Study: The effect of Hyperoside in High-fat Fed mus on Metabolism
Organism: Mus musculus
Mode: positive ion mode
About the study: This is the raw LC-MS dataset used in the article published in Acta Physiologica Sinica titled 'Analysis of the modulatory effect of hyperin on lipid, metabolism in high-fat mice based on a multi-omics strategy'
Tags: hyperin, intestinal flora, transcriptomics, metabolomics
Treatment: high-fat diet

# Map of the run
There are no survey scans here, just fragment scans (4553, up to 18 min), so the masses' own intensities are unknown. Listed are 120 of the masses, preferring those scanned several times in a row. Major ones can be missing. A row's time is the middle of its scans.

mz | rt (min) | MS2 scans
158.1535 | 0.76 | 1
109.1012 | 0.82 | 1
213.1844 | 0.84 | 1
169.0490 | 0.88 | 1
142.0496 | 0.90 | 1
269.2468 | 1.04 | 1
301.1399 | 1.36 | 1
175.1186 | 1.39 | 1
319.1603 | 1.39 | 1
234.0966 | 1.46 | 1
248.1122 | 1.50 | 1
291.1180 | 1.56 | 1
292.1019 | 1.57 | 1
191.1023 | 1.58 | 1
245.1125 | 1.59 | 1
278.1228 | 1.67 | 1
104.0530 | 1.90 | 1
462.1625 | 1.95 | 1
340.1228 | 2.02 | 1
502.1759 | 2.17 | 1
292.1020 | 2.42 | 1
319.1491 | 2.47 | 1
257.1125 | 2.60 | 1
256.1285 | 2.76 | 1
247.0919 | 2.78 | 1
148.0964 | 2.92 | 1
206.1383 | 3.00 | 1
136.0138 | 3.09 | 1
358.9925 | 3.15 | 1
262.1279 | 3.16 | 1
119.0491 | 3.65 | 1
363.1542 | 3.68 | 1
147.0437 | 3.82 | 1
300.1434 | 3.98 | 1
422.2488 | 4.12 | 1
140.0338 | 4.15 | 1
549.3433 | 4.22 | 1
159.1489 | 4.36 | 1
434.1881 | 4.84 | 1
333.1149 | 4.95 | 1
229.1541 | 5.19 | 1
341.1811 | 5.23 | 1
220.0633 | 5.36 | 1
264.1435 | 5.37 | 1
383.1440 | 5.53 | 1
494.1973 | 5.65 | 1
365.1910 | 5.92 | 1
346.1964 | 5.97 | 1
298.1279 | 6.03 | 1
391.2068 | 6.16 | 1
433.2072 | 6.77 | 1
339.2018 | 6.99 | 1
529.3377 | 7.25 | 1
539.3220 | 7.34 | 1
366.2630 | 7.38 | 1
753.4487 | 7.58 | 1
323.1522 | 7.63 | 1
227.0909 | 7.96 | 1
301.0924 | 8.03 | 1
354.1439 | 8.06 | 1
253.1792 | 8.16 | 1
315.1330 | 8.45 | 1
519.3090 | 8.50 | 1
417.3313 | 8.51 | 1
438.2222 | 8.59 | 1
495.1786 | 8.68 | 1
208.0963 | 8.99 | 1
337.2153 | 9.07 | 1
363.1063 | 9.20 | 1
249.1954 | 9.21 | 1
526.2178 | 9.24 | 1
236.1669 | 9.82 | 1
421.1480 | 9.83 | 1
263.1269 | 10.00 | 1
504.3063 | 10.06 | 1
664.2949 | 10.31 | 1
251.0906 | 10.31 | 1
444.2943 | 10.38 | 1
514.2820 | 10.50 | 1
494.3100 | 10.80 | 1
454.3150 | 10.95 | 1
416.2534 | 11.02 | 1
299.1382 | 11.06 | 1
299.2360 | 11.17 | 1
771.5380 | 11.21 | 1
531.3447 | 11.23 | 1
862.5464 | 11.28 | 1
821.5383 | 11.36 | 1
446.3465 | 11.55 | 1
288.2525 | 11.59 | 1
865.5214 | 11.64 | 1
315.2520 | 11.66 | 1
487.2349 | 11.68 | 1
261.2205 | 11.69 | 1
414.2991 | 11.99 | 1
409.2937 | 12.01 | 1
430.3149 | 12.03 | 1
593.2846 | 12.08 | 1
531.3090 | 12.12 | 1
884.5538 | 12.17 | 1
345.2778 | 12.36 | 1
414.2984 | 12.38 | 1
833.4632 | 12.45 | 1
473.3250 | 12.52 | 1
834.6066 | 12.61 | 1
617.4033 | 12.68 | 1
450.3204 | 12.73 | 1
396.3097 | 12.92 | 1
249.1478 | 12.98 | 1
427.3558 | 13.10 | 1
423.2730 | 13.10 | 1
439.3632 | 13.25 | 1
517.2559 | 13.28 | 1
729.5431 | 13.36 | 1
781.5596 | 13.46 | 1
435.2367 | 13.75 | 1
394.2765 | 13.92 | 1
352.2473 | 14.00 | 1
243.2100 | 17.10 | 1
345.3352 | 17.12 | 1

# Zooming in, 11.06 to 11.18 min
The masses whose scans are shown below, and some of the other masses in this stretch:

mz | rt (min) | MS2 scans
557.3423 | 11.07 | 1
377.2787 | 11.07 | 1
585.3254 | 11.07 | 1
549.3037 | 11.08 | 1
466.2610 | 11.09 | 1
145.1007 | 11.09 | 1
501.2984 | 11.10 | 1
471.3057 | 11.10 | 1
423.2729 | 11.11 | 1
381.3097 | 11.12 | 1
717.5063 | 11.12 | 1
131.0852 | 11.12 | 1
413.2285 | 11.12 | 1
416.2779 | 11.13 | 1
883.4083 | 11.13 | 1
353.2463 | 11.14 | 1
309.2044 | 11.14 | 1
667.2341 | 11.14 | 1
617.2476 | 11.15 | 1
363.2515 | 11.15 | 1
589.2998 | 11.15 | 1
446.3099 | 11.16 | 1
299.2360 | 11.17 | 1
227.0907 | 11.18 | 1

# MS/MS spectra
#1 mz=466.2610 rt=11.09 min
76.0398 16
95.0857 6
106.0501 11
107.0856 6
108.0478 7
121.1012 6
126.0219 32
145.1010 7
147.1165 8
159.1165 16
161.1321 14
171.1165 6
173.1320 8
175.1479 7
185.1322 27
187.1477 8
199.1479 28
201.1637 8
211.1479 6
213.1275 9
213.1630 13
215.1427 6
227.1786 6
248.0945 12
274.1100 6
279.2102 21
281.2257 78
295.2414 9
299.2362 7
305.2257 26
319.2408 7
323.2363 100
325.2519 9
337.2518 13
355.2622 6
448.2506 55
Ion formula C25H40NO5S+; adduct and structure open. Estimated probability 0.99. Likely class: Steroids and steroid derivatives.
Peaks:
- m/z 76.0398 C2H6NO2+
- m/z 95.0857 C7H11+
- m/z 106.0501 C3H8NO3+
- m/z 107.0856 C8H11+
- m/z 108.0478 C3H10NOS+
- m/z 121.1012 C9H13+
- m/z 126.0219 C2H8NO3S+
- m/z 145.1010 C11H13+
- m/z 147.1165 C11H15+
- m/z 159.1165 C12H15+
- m/z 161.1321 C12H17+
- m/z 171.1165 C13H15+
- m/z 173.1320 C13H17+
- m/z 175.1479 C13H19+
- m/z 185.1322 C14H17+
- m/z 187.1477 C14H19+
- m/z 199.1479 C15H19+
- m/z 201.1637 C15H21+
- m/z 211.1479 C16H19+
- m/z 213.1275 C15H17O+
- m/z 213.1630 C16H21+
- m/z 215.1427 C15H19O+
- m/z 227.1786 C17H23+
- m/z 248.0945 C10H18NO4S+
- m/z 274.1100 C12H20NO4S+
- m/z 279.2102 C21H27+
- m/z 281.2257 C21H29+
- m/z 295.2414 C22H31+
- m/z 299.2362 C21H31O+
- m/z 305.2257 C23H29+
- m/z 319.2408 C24H31+
- m/z 323.2363 C23H31O+
- m/z 325.2519 C23H33O+
- m/z 337.2518 C24H33O+
- m/z 355.2622 C24H35O2+
- m/z 448.2506 C25H38NO4S+ loss of H2O

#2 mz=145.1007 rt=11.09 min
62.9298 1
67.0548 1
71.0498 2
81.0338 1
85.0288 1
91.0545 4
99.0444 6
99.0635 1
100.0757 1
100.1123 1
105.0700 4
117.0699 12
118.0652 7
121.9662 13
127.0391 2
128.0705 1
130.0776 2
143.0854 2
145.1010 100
Ion formula C11H13+; adduct and structure open. Possibly formed in the source.

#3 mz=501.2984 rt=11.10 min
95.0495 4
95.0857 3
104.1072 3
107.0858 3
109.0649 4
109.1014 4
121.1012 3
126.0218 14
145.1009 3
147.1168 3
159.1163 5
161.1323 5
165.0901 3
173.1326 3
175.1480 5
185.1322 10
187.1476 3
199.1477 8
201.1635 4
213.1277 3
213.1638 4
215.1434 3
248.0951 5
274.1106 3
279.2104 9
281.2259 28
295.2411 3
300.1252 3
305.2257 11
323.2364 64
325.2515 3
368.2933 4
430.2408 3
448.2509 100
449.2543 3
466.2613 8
C25H45N2O6S+; most likely C25H41NO6S as [M+NH4]+. No structure assigned. Estimated probability 0.92. Likely class: Steroids and steroid derivatives.
Peaks:
- m/z 95.0495 C6H7O+
- m/z 109.0649 C7H9O+
- m/z 126.0218 C2H8NO3S+
- m/z 159.1163 C12H15+
- m/z 161.1323 C12H17+
- m/z 175.1480 C13H19+
- m/z 185.1322 C14H17+
- m/z 199.1477 C15H19+
- m/z 201.1635 C15H21+
- m/z 248.0951 C10H18NO4S+
- m/z 279.2104 C13H31N2O2S+
- m/z 448.2509 C25H38NO4S+ loss of 2 H2O + NH3
- m/z 466.2613 C25H40NO5S+ loss of H2O + NH3
Chance of each structure for C25H41NO6S [M+NH4]+:
- CC(CC(=O)NCCS(=O)(=O)O)C1C=CC2C3C(O)CC4CC(O)CCC4(C)C3CCC12C (in silico), p=7%
- CC12CCC3C(C(O)CC4CC(=O)CCC43C)C1CCC2CCCC(=O)NCCS(=O)(=O)O, p=4%
- CC(CC(=O)NCCS(=O)(=O)O)C1CCC2C3C=CC4CC(O)CCC4(C)C3CC(O)C12C (in silico), p=3%
- none of these, p=86%

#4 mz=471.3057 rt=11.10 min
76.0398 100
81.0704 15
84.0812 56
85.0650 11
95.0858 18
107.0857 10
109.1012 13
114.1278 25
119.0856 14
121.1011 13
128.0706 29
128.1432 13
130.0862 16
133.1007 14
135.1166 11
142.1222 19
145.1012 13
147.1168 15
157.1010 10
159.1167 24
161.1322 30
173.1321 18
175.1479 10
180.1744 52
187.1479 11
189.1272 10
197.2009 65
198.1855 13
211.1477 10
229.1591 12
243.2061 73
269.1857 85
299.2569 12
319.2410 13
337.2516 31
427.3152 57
By mass alone: 173.1321 C13H17+, 161.1322 C12H17+, 159.1167 C12H15+, 157.1010 C12H13+, 147.1168 C11H15+, 145.1012 C11H13+, 142.1222 C8H16NO+, 135.1166 C10H15+, 133.1007 C10H13+, 130.0862 C6H12NO2+, 128.1432 C8H18N+, 128.0706 C6H10NO2+, 121.1011 C9H13+, 119.0856 C9H11+, 114.1278 C7H16N+, 109.1012 C8H13+, 107.0857 C8H11+, 95.0858 C7H11+, 85.0650 C5H9O+, 84.0812 C5H10N+. Often a marker: 84.0812 (lysine or pipecolate immonium); isomers are possible.

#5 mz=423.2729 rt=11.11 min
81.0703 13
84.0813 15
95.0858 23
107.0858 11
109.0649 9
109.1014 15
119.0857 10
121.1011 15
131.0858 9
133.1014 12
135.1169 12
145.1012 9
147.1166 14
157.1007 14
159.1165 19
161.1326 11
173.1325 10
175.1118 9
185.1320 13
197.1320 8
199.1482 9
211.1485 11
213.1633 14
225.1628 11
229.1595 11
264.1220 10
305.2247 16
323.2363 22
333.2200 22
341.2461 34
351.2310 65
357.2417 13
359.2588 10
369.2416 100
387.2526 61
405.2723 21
Mass differences fit 2 H2O to 387.2526, 3 H2O to 369.2416. By mass alone: 173.1325 C13H17+, 161.1326 C12H17+, 159.1165 C12H15+, 157.1007 C12H13+, 147.1166 C11H15+, 145.1012 C11H13+, 135.1169 C10H15+, 133.1014 C10H13+, 131.0858 C10H11+, 121.1011 C9H13+, 119.0857 C9H11+, 109.1014 C8H13+, 109.0649 C7H9O+, 107.0858 C8H11+, 95.0858 C7H11+, 81.0703 C6H9+.

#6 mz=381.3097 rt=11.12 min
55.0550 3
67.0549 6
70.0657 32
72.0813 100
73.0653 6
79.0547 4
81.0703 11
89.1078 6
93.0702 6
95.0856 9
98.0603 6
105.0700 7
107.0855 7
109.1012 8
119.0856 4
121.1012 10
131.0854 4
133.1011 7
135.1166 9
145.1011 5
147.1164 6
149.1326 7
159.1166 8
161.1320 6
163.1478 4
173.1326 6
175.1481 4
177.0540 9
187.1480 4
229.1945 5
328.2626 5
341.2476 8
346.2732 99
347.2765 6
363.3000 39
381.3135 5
C22H41N2O3+; most likely C22H40N2O3 as [M+H]+. No structure assigned. Estimated probability 0.87.
Peaks:
- m/z 67.0549 C5H7+
- m/z 70.0657 C4H8N+
- m/z 72.0813 C4H10N+
- m/z 73.0653 C4H9O+
- m/z 79.0547 C6H7+
- m/z 81.0703 C6H9+
- m/z 89.1078 C4H13N2+
- m/z 93.0702 C7H9+
- m/z 95.0856 C7H11+
- m/z 98.0603 C5H8NO+
- m/z 105.0700 C8H9+
- m/z 107.0855 C8H11+
- m/z 109.1012 C8H13+
- m/z 121.1012 C9H13+
- m/z 133.1011 C10H13+
- m/z 135.1166 C10H15+
- m/z 145.1011 C11H13+
- m/z 147.1164 C11H15+
- m/z 149.1326 C11H17+
- m/z 159.1166 C12H15+
- m/z 161.1320 C12H17+
- m/z 173.1326 C13H17+
- m/z 177.0540 C10H9O3+
- m/z 328.2626 C22H34NO+ loss of 2 H2O + NH3
- m/z 346.2732 C22H36NO2+ loss of H2O + NH3
- m/z 363.3000 C22H39N2O2+ loss of H2O
- m/z 381.3135 C22H41N2O3+ precursor
Chance of each structure for C22H40N2O3 [M+H]+:
- CCCCCC(O)C=CC1CCC(=O)C1CCCCC(=O)NCCCCN (in silico), p=10%
- none of these, p=90%

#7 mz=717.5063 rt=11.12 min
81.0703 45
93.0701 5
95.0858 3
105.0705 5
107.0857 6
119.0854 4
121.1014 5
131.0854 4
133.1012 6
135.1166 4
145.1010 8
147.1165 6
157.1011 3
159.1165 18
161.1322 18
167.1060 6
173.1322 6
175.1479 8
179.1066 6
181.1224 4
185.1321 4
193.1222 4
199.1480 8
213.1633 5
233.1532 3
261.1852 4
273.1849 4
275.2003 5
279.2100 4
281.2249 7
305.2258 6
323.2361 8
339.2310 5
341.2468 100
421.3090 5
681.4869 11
Mass differences fit 2 H2O to 681.4869. Candidate ion formulas, none certain: C46H69O6+ 0.68; C39H74O9P+ 0.15. The first would be C46H68O6 as [M+H]+. Under C46H69O6+: assigned product ions: 681.4869 C46H65O4+, 421.3090 C29H41O2+, 341.2468 C23H33O2+, 339.2310 C23H31O2+, 323.2361 C23H31O+, 305.2258 C23H29+, 275.2003 C18H27O2+, 273.1849 C18H25O2+, 261.1852 C17H25O2+, 213.1633 C16H21+, 199.1480 C15H19+, 179.1066 C11H15O2+, 175.1479 C13H19+, 173.1322 C13H17+, 167.1060 C10H15O2+, 161.1322 C12H17+, 159.1165 C12H15+, 147.1165 C11H15+, 145.1010 C11H13+, 133.1012 C10H13+, 121.1014 C9H13+, 107.0857 C8H11+, 105.0705 C8H9+, 93.0701 C7H9+, 81.0703 C6H9+.

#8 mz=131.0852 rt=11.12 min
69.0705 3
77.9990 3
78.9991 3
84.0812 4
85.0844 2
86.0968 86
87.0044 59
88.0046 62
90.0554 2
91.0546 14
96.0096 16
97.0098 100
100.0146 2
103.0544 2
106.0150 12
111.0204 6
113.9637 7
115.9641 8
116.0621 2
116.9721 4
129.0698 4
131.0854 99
By mass alone: 91.0546 C7H7+.

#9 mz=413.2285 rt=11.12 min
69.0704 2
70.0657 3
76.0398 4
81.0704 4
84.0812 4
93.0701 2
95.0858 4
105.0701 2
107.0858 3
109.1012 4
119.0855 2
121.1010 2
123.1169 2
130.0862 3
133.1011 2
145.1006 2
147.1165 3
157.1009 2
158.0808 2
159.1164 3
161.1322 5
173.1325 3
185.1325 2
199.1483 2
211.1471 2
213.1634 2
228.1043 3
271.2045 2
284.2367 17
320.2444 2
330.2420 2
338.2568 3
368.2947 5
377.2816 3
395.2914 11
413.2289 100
By mass alone: 173.1325 C13H17+, 161.1322 C12H17+, 159.1164 C12H15+, 158.0808 C7H12NO3+, 157.1009 C12H13+, 147.1165 C11H15+, 145.1006 C11H13+, 133.1011 C10H13+, 130.0862 C6H12NO2+, 123.1169 C9H15+, 121.1010 C9H13+, 119.0855 C9H11+, 109.1012 C8H13+, 107.0858 C8H11+, 105.0701 C8H9+, 95.0858 C7H11+, 93.0701 C7H9+, 84.0812 C5H10N+. Often a marker: 84.0812 (lysine or pipecolate immonium); isomers are possible.

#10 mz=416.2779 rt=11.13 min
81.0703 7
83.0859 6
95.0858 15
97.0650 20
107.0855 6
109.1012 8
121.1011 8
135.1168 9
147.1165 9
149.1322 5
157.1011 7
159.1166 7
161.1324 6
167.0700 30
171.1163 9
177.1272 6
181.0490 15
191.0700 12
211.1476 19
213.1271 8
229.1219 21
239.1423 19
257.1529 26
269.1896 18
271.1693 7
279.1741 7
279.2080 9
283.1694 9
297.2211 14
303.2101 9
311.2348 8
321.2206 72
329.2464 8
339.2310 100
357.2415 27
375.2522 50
Candidate ion formulas, none certain: C25H38NO4+ 0.84. The first would be C25H37NO4 as [M+H]+. Under C25H38NO4+: fragments: 375.2522 C23H35O4+, 357.2415 C23H33O3+, 339.2310 C23H31O2+, 329.2464 C22H33O2+, 321.2206 C23H29O+, 303.2101 C23H27+, 297.2211 C21H29O+, 283.1694 C19H23O2+, 271.1693 C18H23O2+, 269.1896 C19H25O+, 257.1529 C17H21O2+, 239.1423 C17H19O+, 229.1219 C15H17O2+, 213.1271 C15H17O+, 211.1476 C16H19+, 191.0700 C11H11O3+, 181.0490 C9H9O4+, 177.1272 C12H17O+, 171.1163 C13H15+, 167.0700 C9H11O3+, 161.1324 C12H17+, 159.1166 C12H15+, 157.1011 C12H13+, 149.1322 C11H17+, 147.1165 C11H15+, 135.1168 C10H15+, 121.1011 C9H13+, 109.1012 C8H13+, 107.0855 C8H11+, 97.0650 C6H9O+, 95.0858 C7H11+, 83.0859 C6H11+, 81.0703 C6H9+.

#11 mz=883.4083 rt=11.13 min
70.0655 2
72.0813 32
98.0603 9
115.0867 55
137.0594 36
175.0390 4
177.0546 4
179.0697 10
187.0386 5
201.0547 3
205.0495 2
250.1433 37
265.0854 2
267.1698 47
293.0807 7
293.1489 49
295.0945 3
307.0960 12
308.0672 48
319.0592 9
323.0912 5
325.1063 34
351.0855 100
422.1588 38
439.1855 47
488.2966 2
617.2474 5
Tentative composition C48H59N4O12+. Estimated probability 0.63.
Peaks:
- m/z 72.0813 C4H10N+
- m/z 98.0603 C5H8NO+
- m/z 115.0867 C5H11N2O+
- m/z 137.0594 C8H9O2+
- m/z 177.0546 C10H9O3+
- m/z 179.0697 C10H11O3+
- m/z 187.0386 C11H7O3+
- m/z 250.1433 C14H20NO3+
- m/z 267.1698 C14H23N2O3+
- m/z 293.0807 C18H13O4+
- m/z 293.1489 C15H21N2O4+
- m/z 307.0960 C19H15O4+
- m/z 308.0672 C16H10N3O4+
- m/z 319.0592 C19H11O5+
- m/z 323.0912 C19H15O5+
- m/z 325.1063 C19H17O5+
- m/z 351.0855 C20H15O6+
- m/z 422.1588 C24H24NO6+
- m/z 439.1855 C24H27N2O6+
- m/z 617.2474 C34H37N2O9+

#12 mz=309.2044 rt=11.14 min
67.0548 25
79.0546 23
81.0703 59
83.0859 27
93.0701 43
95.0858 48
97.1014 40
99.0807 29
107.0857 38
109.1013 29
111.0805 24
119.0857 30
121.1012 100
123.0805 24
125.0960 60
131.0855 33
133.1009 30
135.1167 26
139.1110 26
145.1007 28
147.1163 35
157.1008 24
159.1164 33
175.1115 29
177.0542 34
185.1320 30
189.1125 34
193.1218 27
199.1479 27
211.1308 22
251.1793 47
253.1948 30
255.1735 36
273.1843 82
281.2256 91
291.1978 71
Mass differences fit 2 H2O to 273.1843, 3 H2O to 255.1735. By mass alone: 159.1164 C12H15+, 147.1163 C11H15+, 145.1007 C11H13+, 135.1167 C10H15+, 133.1009 C10H13+, 131.0855 C10H11+, 125.0960 C8H13O+, 123.0805 C8H11O+, 121.1012 C9H13+, 119.0857 C9H11+, 111.0805 C7H11O+, 109.1013 C8H13+, 107.0857 C8H11+, 99.0807 C6H11O+, 97.1014 C7H13+, 95.0858 C7H11+, 93.0701 C7H9+, 83.0859 C6H11+, 81.0703 C6H9+, 79.0546 C6H7+.

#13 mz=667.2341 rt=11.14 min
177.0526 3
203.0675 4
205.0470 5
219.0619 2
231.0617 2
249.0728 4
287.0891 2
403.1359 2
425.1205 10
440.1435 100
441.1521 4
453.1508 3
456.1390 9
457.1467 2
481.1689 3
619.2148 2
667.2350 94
[M+Na]+ of C33H40O13; a weak lead is COc1cc(C(O)C(CO)Oc2c(OC)cc(C3OCC4C(c5cc(OC)c(O)c(OC)c5)OCC34)cc2OC)cc(OC)c1O or something close to it. Estimated probability 0.52. Likely class: Furanoid lignans.
Peaks:
- m/z 205.0470 C9H10NaO4+
- m/z 249.0728 C11H14NaO5+
- m/z 425.1205 C21H22NaO8+
- m/z 440.1435 C22H25NaO8+•
- m/z 667.2350 C33H40NaO13+ precursor
Chance of each structure for C33H40O13 [M+Na]+:
- COc1cc(C(O)C(CO)Oc2c(OC)cc(C3OCC4C(c5cc(OC)c(O)c(OC)c5)OCC34)cc2OC)cc(OC)c1O, p=23%
- COc1cc(C2OCC3C(c4cc(OC)c(OC(CO)C(O)c5ccc(OC)c(O)c5OC)c(OC)c4)OCC23)cc(OC)c1O, p=13%
- none of these, p=64%

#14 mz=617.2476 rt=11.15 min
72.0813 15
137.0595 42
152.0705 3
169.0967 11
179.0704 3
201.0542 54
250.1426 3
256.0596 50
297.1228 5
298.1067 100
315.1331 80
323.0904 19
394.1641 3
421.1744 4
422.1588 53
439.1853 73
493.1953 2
C34H37N2O9+; most likely C34H36N2O9 as [M+H]+. No structure assigned. Estimated probability 0.82.
Peaks:
- m/z 72.0813 C4H10N+
- m/z 137.0595 C8H9O2+
- m/z 169.0967 C8H13N2O2+
- m/z 201.0542 C12H9O3+
- m/z 256.0596 C14H10NO4+
- m/z 297.1228 C17H17N2O3+
- m/z 298.1067 C17H16NO4+
- m/z 315.1331 C17H19N2O4+
- m/z 323.0904 C19H15O5+
- m/z 422.1588 C24H24NO6+
- m/z 439.1853 C24H27N2O6+

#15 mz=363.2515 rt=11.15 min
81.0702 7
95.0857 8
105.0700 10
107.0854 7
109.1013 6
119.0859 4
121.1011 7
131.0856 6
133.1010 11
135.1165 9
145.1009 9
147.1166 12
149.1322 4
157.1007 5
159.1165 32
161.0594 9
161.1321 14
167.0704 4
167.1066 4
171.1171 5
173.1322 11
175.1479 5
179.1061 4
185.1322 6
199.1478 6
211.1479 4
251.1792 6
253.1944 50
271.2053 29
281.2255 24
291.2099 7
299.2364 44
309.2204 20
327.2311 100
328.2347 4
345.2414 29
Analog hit: aphidicolin | CC1(CO)C(O)CCC2(C)C1CCC1CC3CC12CCC3(O)CO | [M+H-H2O]+ | delta +42.0106 | +C2H2O. (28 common, 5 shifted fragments) That gives C22H35O4+. Treat the relationship as a lead only.
Peaks:
- m/z 81.0702 C6H9+
- m/z 95.0857 C7H11+
- m/z 105.0700 C8H9+
- m/z 107.0854 C8H11+
- m/z 109.1013 C8H13+
- m/z 119.0859 C9H11+
- m/z 121.1011 C9H13+
- m/z 131.0856 C10H11+
- m/z 133.1010 C10H13+
- m/z 135.1165 C10H15+
- m/z 145.1009 C11H13+
- m/z 147.1166 C11H15+
- m/z 149.1322 C11H17+
- m/z 157.1007 C12H13+
- m/z 159.1165 C12H15+
- m/z 161.1321 C12H17+
- m/z 171.1171 C13H15+
- m/z 173.1322 C13H17+
- m/z 175.1479 C13H19+
- m/z 185.1322 C14H17+
- m/z 199.1478 C15H19+
- m/z 299.2364 C21H31O+ loss of CH2O2 + H2O
- m/z 309.2204 C22H29O+ loss of 3 H2O
- m/z 327.2311 C22H31O2+ loss of 2 H2O
- m/z 345.2414 C22H33O3+ loss of H2O

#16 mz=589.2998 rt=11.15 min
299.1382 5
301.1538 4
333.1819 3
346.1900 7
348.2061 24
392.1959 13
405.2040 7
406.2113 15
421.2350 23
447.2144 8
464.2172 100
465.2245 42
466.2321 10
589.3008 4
C33H41N4O6+; most likely C33H40N4O6 as [M+H]+. No structure assigned. Estimated probability 0.86. Likely class: Tetrapyrroles and derivatives.
Peaks:
- m/z 299.1382 C17H19N2O3+
- m/z 301.1538 C17H21N2O3+
- m/z 348.2061 C22H26N3O+
- m/z 392.1959 C23H26N3O3+
- m/z 406.2113 C24H28N3O3+
- m/z 421.2350 C25H31N3O3+•
- m/z 464.2172 C26H30N3O5+
- m/z 465.2245 C26H31N3O5+•
- m/z 466.2321 C26H32N3O5+
- m/z 589.3008 C33H41N4O6+ precursor
Chance of each structure for C33H40N4O6 [M+H]+:
- CC=C1C(=CC2=NC(=Cc3[nH]c(CC4NC(=O)C(CC)=C4C)c(C)c3CCC(=O)O)C(CCC(=O)O)=C2C)NC(=O)C1C (in silico), p=13%
- none of these, p=87%

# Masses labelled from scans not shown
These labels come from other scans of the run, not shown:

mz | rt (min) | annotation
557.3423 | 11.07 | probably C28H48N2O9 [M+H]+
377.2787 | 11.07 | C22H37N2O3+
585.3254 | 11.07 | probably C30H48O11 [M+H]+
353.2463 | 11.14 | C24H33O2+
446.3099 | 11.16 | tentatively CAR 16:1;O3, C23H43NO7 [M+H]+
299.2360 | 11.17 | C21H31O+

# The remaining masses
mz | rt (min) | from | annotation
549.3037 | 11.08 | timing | probably [M+H-2H2O]+ of the molecule that gives 585.3254 (C30H48O11)
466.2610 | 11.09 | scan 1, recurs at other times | C25H40NO5S+ (perhaps background, or a peak's tail)
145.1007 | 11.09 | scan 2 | probably C11H13+
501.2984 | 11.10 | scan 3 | probably C25H41NO6S [M+NH4]+
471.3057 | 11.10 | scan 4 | unknown
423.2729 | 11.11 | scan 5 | unknown
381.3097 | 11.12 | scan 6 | probably C22H40N2O3 [M+H]+
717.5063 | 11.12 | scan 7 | unknown
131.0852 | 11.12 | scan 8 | unknown
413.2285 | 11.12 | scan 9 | unknown
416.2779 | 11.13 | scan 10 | unknown
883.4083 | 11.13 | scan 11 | tentatively C48H59N4O12+
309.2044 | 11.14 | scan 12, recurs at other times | unknown (perhaps background, or a peak's tail)
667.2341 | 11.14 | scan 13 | tentatively COc1cc(C(O)C(CO)Oc2c(OC)cc(C3OCC4C(c5cc(OC)c(O)c(OC)c5)OCC34)cc2OC)cc(OC)c1O or an isomer, C33H40O13 [M+Na]+
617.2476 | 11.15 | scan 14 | probably C34H36N2O9 [M+H]+
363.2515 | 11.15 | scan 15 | C22H35O4+
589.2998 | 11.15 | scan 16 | probably C33H40N4O6 [M+H]+
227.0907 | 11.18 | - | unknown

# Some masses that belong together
- At 11.07 min, 2 masses probably come from one molecule, C30H48O11: 585.3254 [M+H]+ and 549.3037 [M+H-2H2O]+.